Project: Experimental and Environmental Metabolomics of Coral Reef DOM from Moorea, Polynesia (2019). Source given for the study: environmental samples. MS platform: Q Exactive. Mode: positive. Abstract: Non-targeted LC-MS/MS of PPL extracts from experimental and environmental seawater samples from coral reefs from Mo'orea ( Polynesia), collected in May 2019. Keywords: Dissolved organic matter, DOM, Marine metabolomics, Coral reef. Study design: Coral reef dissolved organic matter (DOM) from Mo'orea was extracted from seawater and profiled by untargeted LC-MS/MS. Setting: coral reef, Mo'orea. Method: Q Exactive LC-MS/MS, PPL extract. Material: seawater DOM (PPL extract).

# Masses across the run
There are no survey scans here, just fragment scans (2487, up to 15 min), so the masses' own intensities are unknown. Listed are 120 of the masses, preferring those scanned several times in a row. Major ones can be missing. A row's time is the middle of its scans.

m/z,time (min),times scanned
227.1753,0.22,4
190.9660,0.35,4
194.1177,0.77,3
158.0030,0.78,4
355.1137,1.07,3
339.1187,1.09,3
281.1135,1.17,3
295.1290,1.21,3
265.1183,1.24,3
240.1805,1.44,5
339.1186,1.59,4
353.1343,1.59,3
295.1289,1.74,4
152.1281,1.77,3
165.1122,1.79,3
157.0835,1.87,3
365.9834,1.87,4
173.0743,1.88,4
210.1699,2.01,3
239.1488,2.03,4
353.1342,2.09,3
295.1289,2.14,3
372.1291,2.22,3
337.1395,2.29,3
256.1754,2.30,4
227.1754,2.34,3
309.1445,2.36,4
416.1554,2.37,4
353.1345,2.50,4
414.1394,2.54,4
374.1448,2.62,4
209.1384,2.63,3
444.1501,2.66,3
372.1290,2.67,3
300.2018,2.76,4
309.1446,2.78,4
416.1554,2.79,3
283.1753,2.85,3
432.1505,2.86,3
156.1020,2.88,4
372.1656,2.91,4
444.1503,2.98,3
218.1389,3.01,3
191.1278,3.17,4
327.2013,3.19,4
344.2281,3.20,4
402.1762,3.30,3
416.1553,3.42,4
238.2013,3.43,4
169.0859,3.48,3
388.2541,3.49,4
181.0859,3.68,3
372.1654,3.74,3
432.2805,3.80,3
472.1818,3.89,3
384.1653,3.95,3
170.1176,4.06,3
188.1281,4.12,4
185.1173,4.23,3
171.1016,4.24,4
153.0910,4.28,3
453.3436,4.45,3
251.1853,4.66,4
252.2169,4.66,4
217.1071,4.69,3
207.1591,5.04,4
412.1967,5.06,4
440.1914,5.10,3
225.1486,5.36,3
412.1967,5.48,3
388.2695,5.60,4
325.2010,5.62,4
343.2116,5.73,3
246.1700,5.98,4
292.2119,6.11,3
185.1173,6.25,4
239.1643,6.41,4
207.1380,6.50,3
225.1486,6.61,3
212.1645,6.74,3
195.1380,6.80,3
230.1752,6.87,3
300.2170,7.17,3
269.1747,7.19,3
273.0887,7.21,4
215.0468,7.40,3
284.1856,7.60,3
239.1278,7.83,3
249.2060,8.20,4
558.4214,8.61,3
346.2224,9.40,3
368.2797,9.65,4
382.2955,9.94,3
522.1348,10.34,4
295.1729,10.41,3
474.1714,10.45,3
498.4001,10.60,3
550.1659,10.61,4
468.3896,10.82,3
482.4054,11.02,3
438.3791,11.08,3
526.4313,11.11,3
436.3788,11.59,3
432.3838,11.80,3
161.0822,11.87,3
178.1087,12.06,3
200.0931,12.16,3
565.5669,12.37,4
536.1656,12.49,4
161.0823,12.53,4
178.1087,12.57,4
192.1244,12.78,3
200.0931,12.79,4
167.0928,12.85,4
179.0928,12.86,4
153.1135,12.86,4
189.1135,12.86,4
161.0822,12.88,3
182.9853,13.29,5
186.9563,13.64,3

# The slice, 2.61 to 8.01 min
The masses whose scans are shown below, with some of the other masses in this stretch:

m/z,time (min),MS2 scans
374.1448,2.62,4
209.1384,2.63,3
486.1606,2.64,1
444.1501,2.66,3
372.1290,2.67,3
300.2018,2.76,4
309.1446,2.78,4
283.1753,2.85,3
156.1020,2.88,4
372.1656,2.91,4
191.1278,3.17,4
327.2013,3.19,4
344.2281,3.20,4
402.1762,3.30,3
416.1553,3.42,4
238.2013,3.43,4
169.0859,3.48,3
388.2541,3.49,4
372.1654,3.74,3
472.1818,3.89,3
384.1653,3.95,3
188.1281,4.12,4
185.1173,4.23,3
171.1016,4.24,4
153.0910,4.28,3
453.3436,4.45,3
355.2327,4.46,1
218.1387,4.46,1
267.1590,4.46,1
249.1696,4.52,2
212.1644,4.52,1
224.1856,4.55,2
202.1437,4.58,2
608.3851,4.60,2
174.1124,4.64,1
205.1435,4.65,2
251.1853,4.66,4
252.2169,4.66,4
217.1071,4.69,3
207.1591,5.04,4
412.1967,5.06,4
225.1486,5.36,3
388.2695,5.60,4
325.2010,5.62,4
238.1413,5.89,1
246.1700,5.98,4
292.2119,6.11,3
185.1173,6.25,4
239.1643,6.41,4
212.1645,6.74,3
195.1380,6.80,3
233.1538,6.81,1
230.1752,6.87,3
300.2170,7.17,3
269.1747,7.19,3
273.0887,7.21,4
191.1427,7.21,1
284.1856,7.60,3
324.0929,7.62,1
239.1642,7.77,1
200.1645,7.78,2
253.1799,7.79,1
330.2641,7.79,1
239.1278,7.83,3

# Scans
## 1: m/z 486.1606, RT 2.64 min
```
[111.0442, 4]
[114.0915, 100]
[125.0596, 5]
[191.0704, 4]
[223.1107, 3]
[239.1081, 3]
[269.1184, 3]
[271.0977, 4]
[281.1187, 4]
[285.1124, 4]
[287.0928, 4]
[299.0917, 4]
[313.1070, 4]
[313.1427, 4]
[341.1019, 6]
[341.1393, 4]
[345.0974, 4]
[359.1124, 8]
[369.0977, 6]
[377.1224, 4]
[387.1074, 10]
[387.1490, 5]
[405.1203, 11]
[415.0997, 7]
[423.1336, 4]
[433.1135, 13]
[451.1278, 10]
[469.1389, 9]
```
Tentative composition C21H28NO12+. (p = 0.81).
Peak assignments:
- 125.0596: C7H9O2+
- 313.1070: C18H17O5+
- 341.1019: C19H17O6+
- 359.1124: C19H19O7+
- 369.0977: C20H17O7+
- 377.1224: C19H21O8+
- 387.1074: C20H19O8+
- 433.1135: C21H21O10+ (2 H2O + NH3 lost)

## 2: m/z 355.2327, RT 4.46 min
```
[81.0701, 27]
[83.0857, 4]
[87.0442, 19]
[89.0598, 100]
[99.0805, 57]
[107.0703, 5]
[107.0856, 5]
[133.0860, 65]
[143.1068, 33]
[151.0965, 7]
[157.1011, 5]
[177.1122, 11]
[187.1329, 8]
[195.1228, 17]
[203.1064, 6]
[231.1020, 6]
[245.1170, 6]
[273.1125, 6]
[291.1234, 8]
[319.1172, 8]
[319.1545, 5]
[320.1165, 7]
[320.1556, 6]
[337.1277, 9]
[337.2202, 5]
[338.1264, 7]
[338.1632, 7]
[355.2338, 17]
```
Ion C16H35O8+, likely [M+H]+ of C16H34O8; structure open. (p = 0.98).
Peak assignments:
- 81.0701: C6H9+
- 83.0857: C6H11+
- 87.0442: C4H7O2+
- 89.0598: C4H9O2+
- 99.0805: C6H11O+
- 107.0703: C4H11O3+
- 107.0856: C8H11+
- 133.0860: C6H13O3+
- 143.1068: C8H15O2+
- 151.0965: C6H15O4+
- 157.1011: C12H13+
- 177.1122: C8H17O4+
- 187.1329: C10H19O3+
- 195.1228: C8H19O5+
- 355.2338: precursor

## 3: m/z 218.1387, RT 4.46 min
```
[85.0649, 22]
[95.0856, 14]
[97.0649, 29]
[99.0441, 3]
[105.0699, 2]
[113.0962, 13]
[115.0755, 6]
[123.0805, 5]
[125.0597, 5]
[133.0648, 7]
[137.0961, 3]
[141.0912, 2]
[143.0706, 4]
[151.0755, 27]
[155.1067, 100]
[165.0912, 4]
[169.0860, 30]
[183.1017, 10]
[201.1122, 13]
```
The ion is C10H20NO4+. (p = 1.00).
Peak assignments:
- 85.0649: C5H9O+
- 95.0856: C7H11+
- 97.0649: C6H9O+
- 113.0962: C7H13O+
- 115.0755: C6H11O2+
- 123.0805: C8H11O+
- 125.0597: C7H9O2+
- 133.0648: C9H9O+
- 151.0755: C9H11O2+
- 155.1067: C9H15O2+ (CH5NO2 lost)
- 165.0912: C10H13O2+ (2 H2O + NH3 lost)
- 169.0860: C9H13O3+
- 183.1017: C10H15O3+ (H2O + NH3 lost)
- 201.1122: C10H17O4+ (NH3 lost)

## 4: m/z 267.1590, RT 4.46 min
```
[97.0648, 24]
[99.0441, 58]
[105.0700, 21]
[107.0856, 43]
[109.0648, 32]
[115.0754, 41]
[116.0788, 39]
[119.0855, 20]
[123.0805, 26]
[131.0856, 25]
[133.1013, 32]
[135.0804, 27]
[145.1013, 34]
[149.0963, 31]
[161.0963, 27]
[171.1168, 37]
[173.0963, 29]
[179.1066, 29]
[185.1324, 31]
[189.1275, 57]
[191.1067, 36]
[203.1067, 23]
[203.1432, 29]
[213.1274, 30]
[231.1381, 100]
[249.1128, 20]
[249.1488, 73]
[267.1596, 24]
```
The ion is C15H23O4+. (p = 1.00).
Peak assignments:
- 97.0648: C6H9O+
- 99.0441: C5H7O2+
- 105.0700: C8H9+
- 107.0856: C8H11+
- 109.0648: C7H9O+
- 115.0754: C6H11O2+
- 119.0855: C9H11+
- 123.0805: C8H11O+
- 131.0856: C10H11+
- 133.1013: C10H13+
- 135.0804: C9H11O+
- 145.1013: C11H13+
- 149.0963: C10H13O+
- 161.0963: C11H13O+
- 171.1168: C13H15+
- 173.0963: C12H13O+
- 179.1066: C11H15O2+ (C4H8O2 lost)
- 185.1324: C14H17+
- 189.1275: C13H17O+ (C2H6O3 lost)
- 191.1067: C12H15O2+ (C3H8O2 lost)
- 203.1067: C13H15O2+
- 203.1432: C14H19O+ (CH2O2 + H2O lost)
- 213.1274: C15H17O+ (3 H2O lost)
- 231.1381: C15H19O2+ (2 H2O lost)
- 249.1488: C15H21O3+ (H2O lost)
- 267.1596: precursor

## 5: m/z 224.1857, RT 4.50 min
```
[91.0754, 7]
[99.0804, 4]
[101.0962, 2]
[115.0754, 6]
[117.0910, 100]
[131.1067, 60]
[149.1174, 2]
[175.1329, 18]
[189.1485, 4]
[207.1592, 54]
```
Ion C10H26NO4+, likely [M+NH4]+ of C10H22O4; structure open. (p = 0.98). Class: Organooxygen compounds.
Peak assignments:
- 91.0754: C4H11O2+
- 99.0804: C6H11O+
- 115.0754: C6H11O2+
- 117.0910: C6H13O2+
- 131.1067: C7H15O2+
- 175.1329: C9H19O3+
- 207.1592: C10H23O4+ (NH3 lost)
Ranked candidates for C10H22O4 [M+NH4]+:
- 0.08 COCC(C)OCC(C)OCC(C)O
- 0.07 3-[3-(3-methoxypropoxy)propoxy]propan-1-ol, COCCCOCCCOCCCO
- 0.07 1-[1-(2-methoxypropoxy)propan-2-yloxy]propan-2-ol, COC(C)COCC(C)OCC(C)O
- 0.03 1-[2-(2-methoxypropoxy)propoxy]propan-2-ol, COC(C)COC(C)COCC(C)O
- 0.75 other

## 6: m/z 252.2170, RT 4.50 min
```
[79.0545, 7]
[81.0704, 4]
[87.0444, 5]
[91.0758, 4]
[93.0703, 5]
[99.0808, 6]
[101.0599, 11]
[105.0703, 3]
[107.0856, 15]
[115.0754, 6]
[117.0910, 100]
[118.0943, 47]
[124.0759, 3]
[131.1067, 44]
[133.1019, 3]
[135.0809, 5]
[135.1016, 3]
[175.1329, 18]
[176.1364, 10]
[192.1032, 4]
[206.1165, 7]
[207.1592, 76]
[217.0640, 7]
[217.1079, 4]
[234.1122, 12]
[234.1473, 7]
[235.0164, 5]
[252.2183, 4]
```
Ion C12H30NO4+, likely [M+NH4]+ of C12H26O4; structure open. (p = 0.92). Class: Organooxygen compounds.
Peak assignments:
- 79.0545: C6H7+
- 87.0444: C4H7O2+
- 91.0758: C4H11O2+
- 93.0703: C7H9+
- 99.0808: C6H11O+
- 101.0599: C5H9O2+
- 107.0856: C8H11+
- 115.0754: C6H11O2+
- 117.0910: C6H13O2+
- 131.1067: C7H15O2+
- 175.1329: C9H19O3+
- 207.1592: C10H23O4+ (C2H7N lost)
- 252.2183: precursor

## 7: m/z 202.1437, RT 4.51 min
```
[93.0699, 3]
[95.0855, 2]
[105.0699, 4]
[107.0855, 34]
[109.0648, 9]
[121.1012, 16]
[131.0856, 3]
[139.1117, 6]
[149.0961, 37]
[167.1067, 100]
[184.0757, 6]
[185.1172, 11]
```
Ion C10H20NO3+, likely [M+NH4]+ of C10H16O3; structure open. (p = 0.99). Class: Lactones.
Peak assignments:
- 107.0855: C8H11+
- 109.0648: C7H9O+
- 121.1012: C9H13+
- 139.1117: C9H15O+ (CH5NO2 lost)
- 149.0961: C10H13O+ (2 H2O + NH3 lost)
- 167.1067: C10H15O2+ (H2O + NH3 lost)
- 185.1172: C10H17O3+ (NH3 lost)
Ranked candidates for C10H16O3 [M+NH4]+:
- 0.17 CC(=O)CCCCC1CCC(=O)O1 (in silico)
- 0.03 CC(=O)CCC1CC(=O)OC1(C)C
- 0.03 6,6-dimethyl-5-(2-oxopropyl)oxan-2-one, CC(=O)CC1CCC(=O)OC1(C)C
- 0.77 other

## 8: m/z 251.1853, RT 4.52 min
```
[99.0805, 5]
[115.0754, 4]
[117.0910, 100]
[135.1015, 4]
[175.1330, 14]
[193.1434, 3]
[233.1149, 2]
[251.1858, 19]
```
Ion C12H27O5+, likely [M+H]+ of C12H26O5; structure open. (p = 0.99). Class: Organooxygen compounds.
Peak assignments:
- 99.0805: C6H11O+
- 117.0910: C6H13O2+
- 175.1330: C9H19O3+ (C3H8O2 lost)
- 251.1858: precursor
Ranked candidates for C12H26O5 [M+H]+:
- 0.29 CC(O)COCC(C)OC(C)COCC(C)O
- 0.18 Tetrapropylene glycol, CC(O)COC(C)COC(C)COC(C)CO
- 0.17 CC(O)COC(C)COCC(C)OCC(C)O
- 0.09 1-[2-[2-(2-hydroxypropoxy)propoxy]propoxy]propan-2-ol, CC(O)COCC(C)OCC(C)OCC(C)O
- 0.09 3-[3-[3-(3-hydroxypropoxy)propoxy]propoxy]propan-1-ol, OCCCOCCCOCCCOCCCO
- 0.18 other

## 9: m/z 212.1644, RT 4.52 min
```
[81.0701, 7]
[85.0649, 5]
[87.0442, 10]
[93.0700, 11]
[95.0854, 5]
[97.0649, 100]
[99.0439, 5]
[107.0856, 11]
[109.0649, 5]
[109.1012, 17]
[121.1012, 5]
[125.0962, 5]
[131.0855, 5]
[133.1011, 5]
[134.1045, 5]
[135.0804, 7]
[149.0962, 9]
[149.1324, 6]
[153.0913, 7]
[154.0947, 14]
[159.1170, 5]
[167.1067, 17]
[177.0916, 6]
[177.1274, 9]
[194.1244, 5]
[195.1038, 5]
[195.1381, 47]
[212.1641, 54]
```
The ion is C12H22NO2+. (p = 0.99).
Peak assignments:
- 81.0701: C6H9+
- 85.0649: C5H9O+
- 87.0442: C4H7O2+
- 93.0700: C7H9+
- 95.0854: C7H11+
- 97.0649: C6H9O+
- 99.0439: C5H7O2+
- 107.0856: C8H11+
- 109.0649: C7H9O+
- 109.1012: C8H13+
- 121.1012: C9H13+ (C3H9NO2 lost)
- 125.0962: C8H13O+ (C4H9NO lost)
- 131.0855: C10H11+
- 133.1011: C10H13+
- 135.0804: C9H11O+
- 149.0962: C10H13O+
- 149.1324: C11H17+ (CH5NO2 lost)
- 153.0913: C9H13O2+ (C3H9N lost)
- 159.1170: C12H15+ (2 H2O + NH3 lost)
- 167.1067: C10H15O2+ (C2H7N lost)
- 177.1274: C12H17O+ (H2O + NH3 lost)
- 195.1381: C12H19O2+ (NH3 lost)
- 212.1641: precursor

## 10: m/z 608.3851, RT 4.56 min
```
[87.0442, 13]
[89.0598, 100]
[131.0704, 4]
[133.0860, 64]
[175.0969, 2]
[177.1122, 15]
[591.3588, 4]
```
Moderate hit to HO-PEG13-OH, OCCOCCOCCOCCOCCOCCOCCOCCOCCOCCOCCOCCOCCO; C26H54O14 as [M+NH4]+. The formula is firmer than the structure.
Peak assignments:
- 87.0442: C4H7O2+
- 89.0598: C4H9O2+
- 133.0860: C6H13O3+
- 177.1122: C8H17O4+

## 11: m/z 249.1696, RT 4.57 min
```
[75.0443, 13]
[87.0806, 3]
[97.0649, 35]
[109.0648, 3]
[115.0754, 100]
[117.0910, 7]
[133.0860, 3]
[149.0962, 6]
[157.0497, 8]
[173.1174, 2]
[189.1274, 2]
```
Ion C12H25O5+, likely [M+H]+ of C12H24O5; structure open. (p = 0.99).
Peak assignments:
- 75.0443: C3H7O2+
- 97.0649: C6H9O+
- 115.0754: C6H11O2+
- 117.0910: C6H13O2+
- 149.0962: C10H13O+

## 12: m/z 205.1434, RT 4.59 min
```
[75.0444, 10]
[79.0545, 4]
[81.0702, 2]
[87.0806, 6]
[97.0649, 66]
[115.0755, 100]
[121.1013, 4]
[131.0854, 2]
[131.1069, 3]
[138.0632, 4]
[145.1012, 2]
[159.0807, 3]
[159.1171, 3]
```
Ion C10H21O4+, likely [M+H]+ of C10H20O4; structure open. (p = 0.97).
Peak assignments:
- 75.0444: C3H7O2+
- 79.0545: C6H7+
- 87.0806: C5H11O+
- 97.0649: C6H9O+
- 115.0755: C6H11O2+ (C4H10O2 lost)
- 121.1013: C9H13+

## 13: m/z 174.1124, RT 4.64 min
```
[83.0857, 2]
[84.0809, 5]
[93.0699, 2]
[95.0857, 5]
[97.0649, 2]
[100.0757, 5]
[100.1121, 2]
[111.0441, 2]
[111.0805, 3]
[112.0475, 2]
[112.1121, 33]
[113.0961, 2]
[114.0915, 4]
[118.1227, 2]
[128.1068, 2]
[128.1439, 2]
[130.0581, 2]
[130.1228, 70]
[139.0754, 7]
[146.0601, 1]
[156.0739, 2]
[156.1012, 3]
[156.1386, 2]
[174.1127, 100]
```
The ion is C8H16NO3+. Possibly formed in the source. (p = 0.95).
Peak assignments:
- 84.0809: C5H10N+ (C3H6O3 lost)
- 95.0857: C7H11+ (CH5NO3 lost)
- 100.0757: C5H10NO+ (C3H6O2 lost)
- 111.0805: C7H11O+ (CH5NO2 lost)
- 112.1121: C7H14N+ (CH2O3 lost)
- 114.0915: C6H12NO+ (C2H4O2 lost)
- 130.1228: C7H16NO+ (CO2 lost)
- 139.0754: C8H11O2+ (H2O + NH3 lost)
- 156.1012: C8H14NO2+ (H2O lost)
- 174.1127: precursor

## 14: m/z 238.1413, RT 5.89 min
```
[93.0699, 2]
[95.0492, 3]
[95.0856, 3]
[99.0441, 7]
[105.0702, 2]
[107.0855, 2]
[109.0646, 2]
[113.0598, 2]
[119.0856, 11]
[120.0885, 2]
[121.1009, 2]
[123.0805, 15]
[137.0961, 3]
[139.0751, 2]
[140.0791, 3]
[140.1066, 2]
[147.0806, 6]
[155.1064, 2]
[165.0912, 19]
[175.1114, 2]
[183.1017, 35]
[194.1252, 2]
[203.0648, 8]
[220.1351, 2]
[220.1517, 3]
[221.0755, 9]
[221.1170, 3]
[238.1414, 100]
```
Tentative composition C11H21NNaO3+. This ion alone may not settle the call. (p = 0.87).
Peak assignments:
- 93.0699: C7H9+
- 95.0492: C6H7O+
- 95.0856: C7H11+
- 99.0441: C5H7O2+
- 105.0702: C8H9+
- 107.0855: C8H11+
- 109.0646: C7H9O+
- 113.0598: C6H9O2+
- 119.0856: C9H11+
- 121.1009: C9H13+
- 123.0805: C8H11O+
- 137.0961: C9H13O+
- 139.0751: C8H11O2+
- 140.1066: C8H14NO+ (C3H7NaO2 lost)
- 147.0806: C10H11O+
- 155.1064: C9H15O2+ (C2H6NNaO lost)
- 165.0912: C10H13O2+
- 183.1017: C10H15O3+
- 238.1414: precursor

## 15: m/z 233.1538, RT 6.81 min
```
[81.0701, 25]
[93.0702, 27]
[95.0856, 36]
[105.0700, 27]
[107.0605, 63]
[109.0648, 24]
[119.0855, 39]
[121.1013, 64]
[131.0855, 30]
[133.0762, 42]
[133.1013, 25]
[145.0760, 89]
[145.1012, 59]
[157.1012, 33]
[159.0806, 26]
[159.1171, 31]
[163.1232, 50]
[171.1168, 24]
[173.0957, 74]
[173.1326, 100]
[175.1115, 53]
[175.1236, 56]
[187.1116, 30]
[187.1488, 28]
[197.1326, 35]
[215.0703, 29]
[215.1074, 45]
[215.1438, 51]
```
The ion is C15H21O2+. (p = 1.00).
Peak assignments:
- 81.0701: C6H9+
- 93.0702: C7H9+
- 95.0856: C7H11+
- 105.0700: C8H9+
- 109.0648: C7H9O+
- 119.0855: C9H11+
- 121.1013: C9H13+
- 131.0855: C10H11+
- 133.1013: C10H13+
- 145.1012: C11H13+ (C4H8O2 lost)
- 157.1012: C12H13+ (C3H8O2 lost)
- 159.0806: C11H11O+ (C4H10O lost)
- 159.1171: C12H15+ (C3H6O2 lost)
- 171.1168: C13H15+ (C2H6O2 lost)
- 173.0957: C12H13O+ (C3H8O lost)
- 173.1326: C13H17+ (C2H4O2 lost)
- 175.1115: C12H15O+ (C3H6O lost)
- 187.1116: C13H15O+ (C2H6O lost)
- 187.1488: C14H19+ (CH2O2 lost)
- 197.1326: C15H17+ (2 H2O lost)
- 215.1438: C15H19O+ (H2O lost)

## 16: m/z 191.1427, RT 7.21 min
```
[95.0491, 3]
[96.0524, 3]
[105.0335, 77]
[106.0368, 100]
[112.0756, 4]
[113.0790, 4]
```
Tentative composition C13H19O+. A better scan would help confirm this.

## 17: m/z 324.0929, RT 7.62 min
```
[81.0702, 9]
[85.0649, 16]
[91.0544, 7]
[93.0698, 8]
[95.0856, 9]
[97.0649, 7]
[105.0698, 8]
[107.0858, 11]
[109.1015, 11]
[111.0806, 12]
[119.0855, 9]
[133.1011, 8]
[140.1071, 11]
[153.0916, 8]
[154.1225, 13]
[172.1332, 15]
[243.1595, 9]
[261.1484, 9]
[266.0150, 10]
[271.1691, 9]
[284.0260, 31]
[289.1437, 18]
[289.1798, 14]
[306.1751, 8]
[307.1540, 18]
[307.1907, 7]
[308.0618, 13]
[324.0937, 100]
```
Low-mass fragments fit 119.0855 C9H11+, 111.0806 C7H11O+, 109.1015 C8H13+, 107.0858 C8H11+, 105.0698 C8H9+, 97.0649 C6H9O+, 95.0856 C7H11+, 93.0698 C7H9+, 91.0544 C7H7+, 85.0649 C5H9O+, 81.0702 C6H9+. No formula scored well. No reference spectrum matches.

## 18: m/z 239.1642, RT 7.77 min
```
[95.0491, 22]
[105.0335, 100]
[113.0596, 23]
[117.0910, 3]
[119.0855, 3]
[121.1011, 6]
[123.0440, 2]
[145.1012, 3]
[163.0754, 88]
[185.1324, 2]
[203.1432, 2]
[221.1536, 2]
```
The ion is C14H23O3+. (p = 0.96).
Peak assignments:
- 95.0491: C6H7O+
- 105.0335: C7H5O+
- 113.0596: C6H9O2+
- 121.1011: C9H13+

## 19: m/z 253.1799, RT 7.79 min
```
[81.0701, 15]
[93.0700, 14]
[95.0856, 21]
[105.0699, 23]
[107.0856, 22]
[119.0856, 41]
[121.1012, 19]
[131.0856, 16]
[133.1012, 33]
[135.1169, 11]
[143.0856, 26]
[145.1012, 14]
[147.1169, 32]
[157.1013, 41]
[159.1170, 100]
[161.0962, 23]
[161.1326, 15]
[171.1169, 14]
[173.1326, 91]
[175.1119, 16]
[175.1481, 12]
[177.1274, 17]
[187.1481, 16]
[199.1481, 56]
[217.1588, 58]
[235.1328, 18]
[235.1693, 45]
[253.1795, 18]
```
The ion is C15H25O3+. (p = 1.00).
Peak assignments:
- 81.0701: C6H9+
- 93.0700: C7H9+
- 95.0856: C7H11+
- 105.0699: C8H9+
- 107.0856: C8H11+
- 119.0856: C9H11+
- 121.1012: C9H13+
- 131.0856: C10H11+
- 133.1012: C10H13+
- 135.1169: C10H15+
- 147.1169: C11H15+
- 157.1013: C12H13+
- 159.1170: C12H15+
- 161.1326: C12H17+ (C3H8O3 lost)
- 171.1169: C13H15+
- 173.1326: C13H17+
- 175.1119: C12H15O+
- 175.1481: C13H19+ (C2H6O3 lost)
- 177.1274: C12H17O+ (C3H8O2 lost)
- 187.1481: C14H19+
- 199.1481: C15H19+ (3 H2O lost)
- 217.1588: C15H21O+ (2 H2O lost)
- 235.1693: C15H23O2+ (H2O lost)
- 253.1795: precursor

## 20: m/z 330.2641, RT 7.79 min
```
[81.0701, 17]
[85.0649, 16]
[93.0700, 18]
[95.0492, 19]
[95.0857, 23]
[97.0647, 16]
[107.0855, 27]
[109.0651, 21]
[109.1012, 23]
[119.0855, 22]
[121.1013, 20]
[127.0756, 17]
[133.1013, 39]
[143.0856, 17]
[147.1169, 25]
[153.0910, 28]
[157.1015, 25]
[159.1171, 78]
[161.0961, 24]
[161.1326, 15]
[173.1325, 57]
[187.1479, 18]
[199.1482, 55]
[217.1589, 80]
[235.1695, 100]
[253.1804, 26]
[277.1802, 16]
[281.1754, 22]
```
The ion is C18H36NO4+. (p = 0.94).
Peak assignments:
- 81.0701: C6H9+
- 85.0649: C5H9O+
- 93.0700: C7H9+
- 95.0492: C6H7O+
- 95.0857: C7H11+
- 97.0647: C6H9O+
- 107.0855: C8H11+
- 109.0651: C7H9O+
- 109.1012: C8H13+
- 119.0855: C9H11+
- 121.1013: C9H13+
- 127.0756: C7H11O2+
- 133.1013: C10H13+
- 143.0856: C11H11+
- 147.1169: C11H15+
- 153.0910: C9H13O2+
- 157.1015: C12H13+
- 159.1171: C12H15+
- 161.0961: C11H13O+
- 161.1326: C12H17+
- 173.1325: C13H17+
- 199.1482: C15H19+
- 217.1589: C15H21O+
- 235.1695: C15H23O2+
- 253.1804: C15H25O3+

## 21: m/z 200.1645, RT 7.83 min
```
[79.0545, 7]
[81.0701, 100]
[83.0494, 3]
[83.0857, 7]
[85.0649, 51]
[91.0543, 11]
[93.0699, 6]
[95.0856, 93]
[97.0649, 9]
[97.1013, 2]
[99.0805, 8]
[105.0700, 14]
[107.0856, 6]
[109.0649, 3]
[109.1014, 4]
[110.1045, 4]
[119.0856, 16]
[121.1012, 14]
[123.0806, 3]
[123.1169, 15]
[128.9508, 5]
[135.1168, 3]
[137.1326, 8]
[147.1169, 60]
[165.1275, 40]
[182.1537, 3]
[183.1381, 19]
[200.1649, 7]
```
The ion is C11H22NO2+. (p = 0.96).
Peak assignments:
- 79.0545: C6H7+
- 81.0701: C6H9+
- 83.0857: C6H11+
- 85.0649: C5H9O+
- 91.0543: C7H7+
- 93.0699: C7H9+
- 95.0856: C7H11+
- 97.0649: C6H9O+
- 99.0805: C6H11O+
- 105.0700: C8H9+
- 107.0856: C8H11+
- 109.1014: C8H13+ (C3H9NO2 lost)
- 119.0856: C9H11+
- 121.1012: C9H13+
- 123.1169: C9H15+ (C2H7NO2 lost)
- 137.1326: C10H17+ (CH5NO2 lost)
- 147.1169: C11H15+ (2 H2O + NH3 lost)
- 165.1275: C11H17O+ (H2O + NH3 lost)
- 183.1381: C11H19O2+ (NH3 lost)
- 200.1649: precursor

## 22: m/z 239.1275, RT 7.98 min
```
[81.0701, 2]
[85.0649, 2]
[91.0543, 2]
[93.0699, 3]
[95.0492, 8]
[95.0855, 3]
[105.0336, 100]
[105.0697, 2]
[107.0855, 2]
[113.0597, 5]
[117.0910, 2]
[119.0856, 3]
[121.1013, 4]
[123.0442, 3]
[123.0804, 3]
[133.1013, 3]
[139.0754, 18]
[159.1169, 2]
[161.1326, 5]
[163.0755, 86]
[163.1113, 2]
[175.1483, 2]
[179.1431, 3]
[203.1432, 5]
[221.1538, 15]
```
Ion C13H19O4+, likely [M+H]+ of C13H18O4; structure open. (p = 0.96).
Peak assignments:
- 95.0492: C6H7O+
- 105.0336: C7H5O+
- 113.0597: C6H9O2+
- 139.0754: C8H11O2+
- 161.1326: C12H17+ (CH2O4 lost)
- 163.0755: C10H11O2+ (C3H8O2 lost)

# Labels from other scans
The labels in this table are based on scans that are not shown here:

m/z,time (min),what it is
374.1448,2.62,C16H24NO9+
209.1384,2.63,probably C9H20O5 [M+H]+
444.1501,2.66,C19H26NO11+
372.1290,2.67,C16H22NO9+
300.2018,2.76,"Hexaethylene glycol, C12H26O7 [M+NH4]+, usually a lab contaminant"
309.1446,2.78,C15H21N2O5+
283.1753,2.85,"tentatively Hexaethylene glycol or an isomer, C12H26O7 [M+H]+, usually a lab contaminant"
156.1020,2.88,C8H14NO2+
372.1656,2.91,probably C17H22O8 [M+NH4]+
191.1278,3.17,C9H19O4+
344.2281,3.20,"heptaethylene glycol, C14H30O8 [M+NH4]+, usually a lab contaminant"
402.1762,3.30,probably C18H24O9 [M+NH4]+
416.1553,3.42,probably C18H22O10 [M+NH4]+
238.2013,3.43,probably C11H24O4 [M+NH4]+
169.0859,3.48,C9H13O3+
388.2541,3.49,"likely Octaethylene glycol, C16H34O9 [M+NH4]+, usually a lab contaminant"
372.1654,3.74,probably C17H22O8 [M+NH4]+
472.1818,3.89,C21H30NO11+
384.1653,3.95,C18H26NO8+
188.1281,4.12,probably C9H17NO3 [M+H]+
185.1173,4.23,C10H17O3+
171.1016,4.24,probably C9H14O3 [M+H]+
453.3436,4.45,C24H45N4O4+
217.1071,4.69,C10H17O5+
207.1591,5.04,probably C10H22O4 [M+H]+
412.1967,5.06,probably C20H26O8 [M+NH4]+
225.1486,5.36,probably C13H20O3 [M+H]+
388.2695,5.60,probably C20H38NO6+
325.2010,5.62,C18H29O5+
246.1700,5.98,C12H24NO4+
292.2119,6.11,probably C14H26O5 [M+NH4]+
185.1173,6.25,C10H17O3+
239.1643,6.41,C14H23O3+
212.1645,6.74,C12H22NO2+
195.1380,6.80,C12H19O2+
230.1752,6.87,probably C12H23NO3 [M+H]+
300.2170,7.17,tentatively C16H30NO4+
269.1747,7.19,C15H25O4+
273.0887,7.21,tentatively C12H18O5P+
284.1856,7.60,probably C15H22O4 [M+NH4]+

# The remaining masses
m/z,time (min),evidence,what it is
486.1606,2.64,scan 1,tentatively C21H28NO12+
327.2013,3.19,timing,"probably [M+H]+ of the molecule that gives 344.2281 (heptaethylene glycol), usually a lab contaminant"
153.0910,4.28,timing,probably [M+H-H2O]+ of the molecule that gives 171.1016 (C9H14O3)
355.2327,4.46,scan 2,probably C16H34O8 [M+H]+
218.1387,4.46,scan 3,C10H20NO4+
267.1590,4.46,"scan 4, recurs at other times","C15H23O4+ (perhaps background, or a peak's tail)"
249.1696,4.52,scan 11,probably C12H24O5 [M+H]+
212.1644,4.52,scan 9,C12H22NO2+
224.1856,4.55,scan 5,probably C10H22O4 [M+NH4]+
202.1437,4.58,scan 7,probably C10H16O3 [M+NH4]+
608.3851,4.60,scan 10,"tentatively HO-PEG13-OH or an isomer, C26H54O14 [M+NH4]+, usually a lab contaminant"
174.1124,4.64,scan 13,C8H16NO3+
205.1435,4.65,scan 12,probably C10H20O4 [M+H]+
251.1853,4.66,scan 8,probably C12H26O5 [M+H]+
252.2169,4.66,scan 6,probably C12H26O4 [M+NH4]+
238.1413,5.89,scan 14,tentatively C11H21NNaO3+
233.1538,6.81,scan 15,C15H21O2+
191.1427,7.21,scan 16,tentatively C13H19O+
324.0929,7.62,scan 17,not assigned
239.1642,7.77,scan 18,C14H23O3+
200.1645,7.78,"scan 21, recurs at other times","C11H22NO2+ (perhaps background, or a peak's tail)"
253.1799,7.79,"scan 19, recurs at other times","C15H25O3+ (perhaps background, or a peak's tail)"
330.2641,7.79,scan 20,C18H36NO4+
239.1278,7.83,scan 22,probably C13H18O4 [M+H]+

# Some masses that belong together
- At 3.20 min, 2 masses probably come from one molecule, heptaethylene glycol (C14H30O8), usually a lab contaminant: 344.2281 [M+NH4]+ and 327.2013 [M+H]+.
- At 4.24 min, 2 masses probably come from one molecule, C9H14O3: 171.1016 [M+H]+ and 153.0910 [M+H-H2O]+.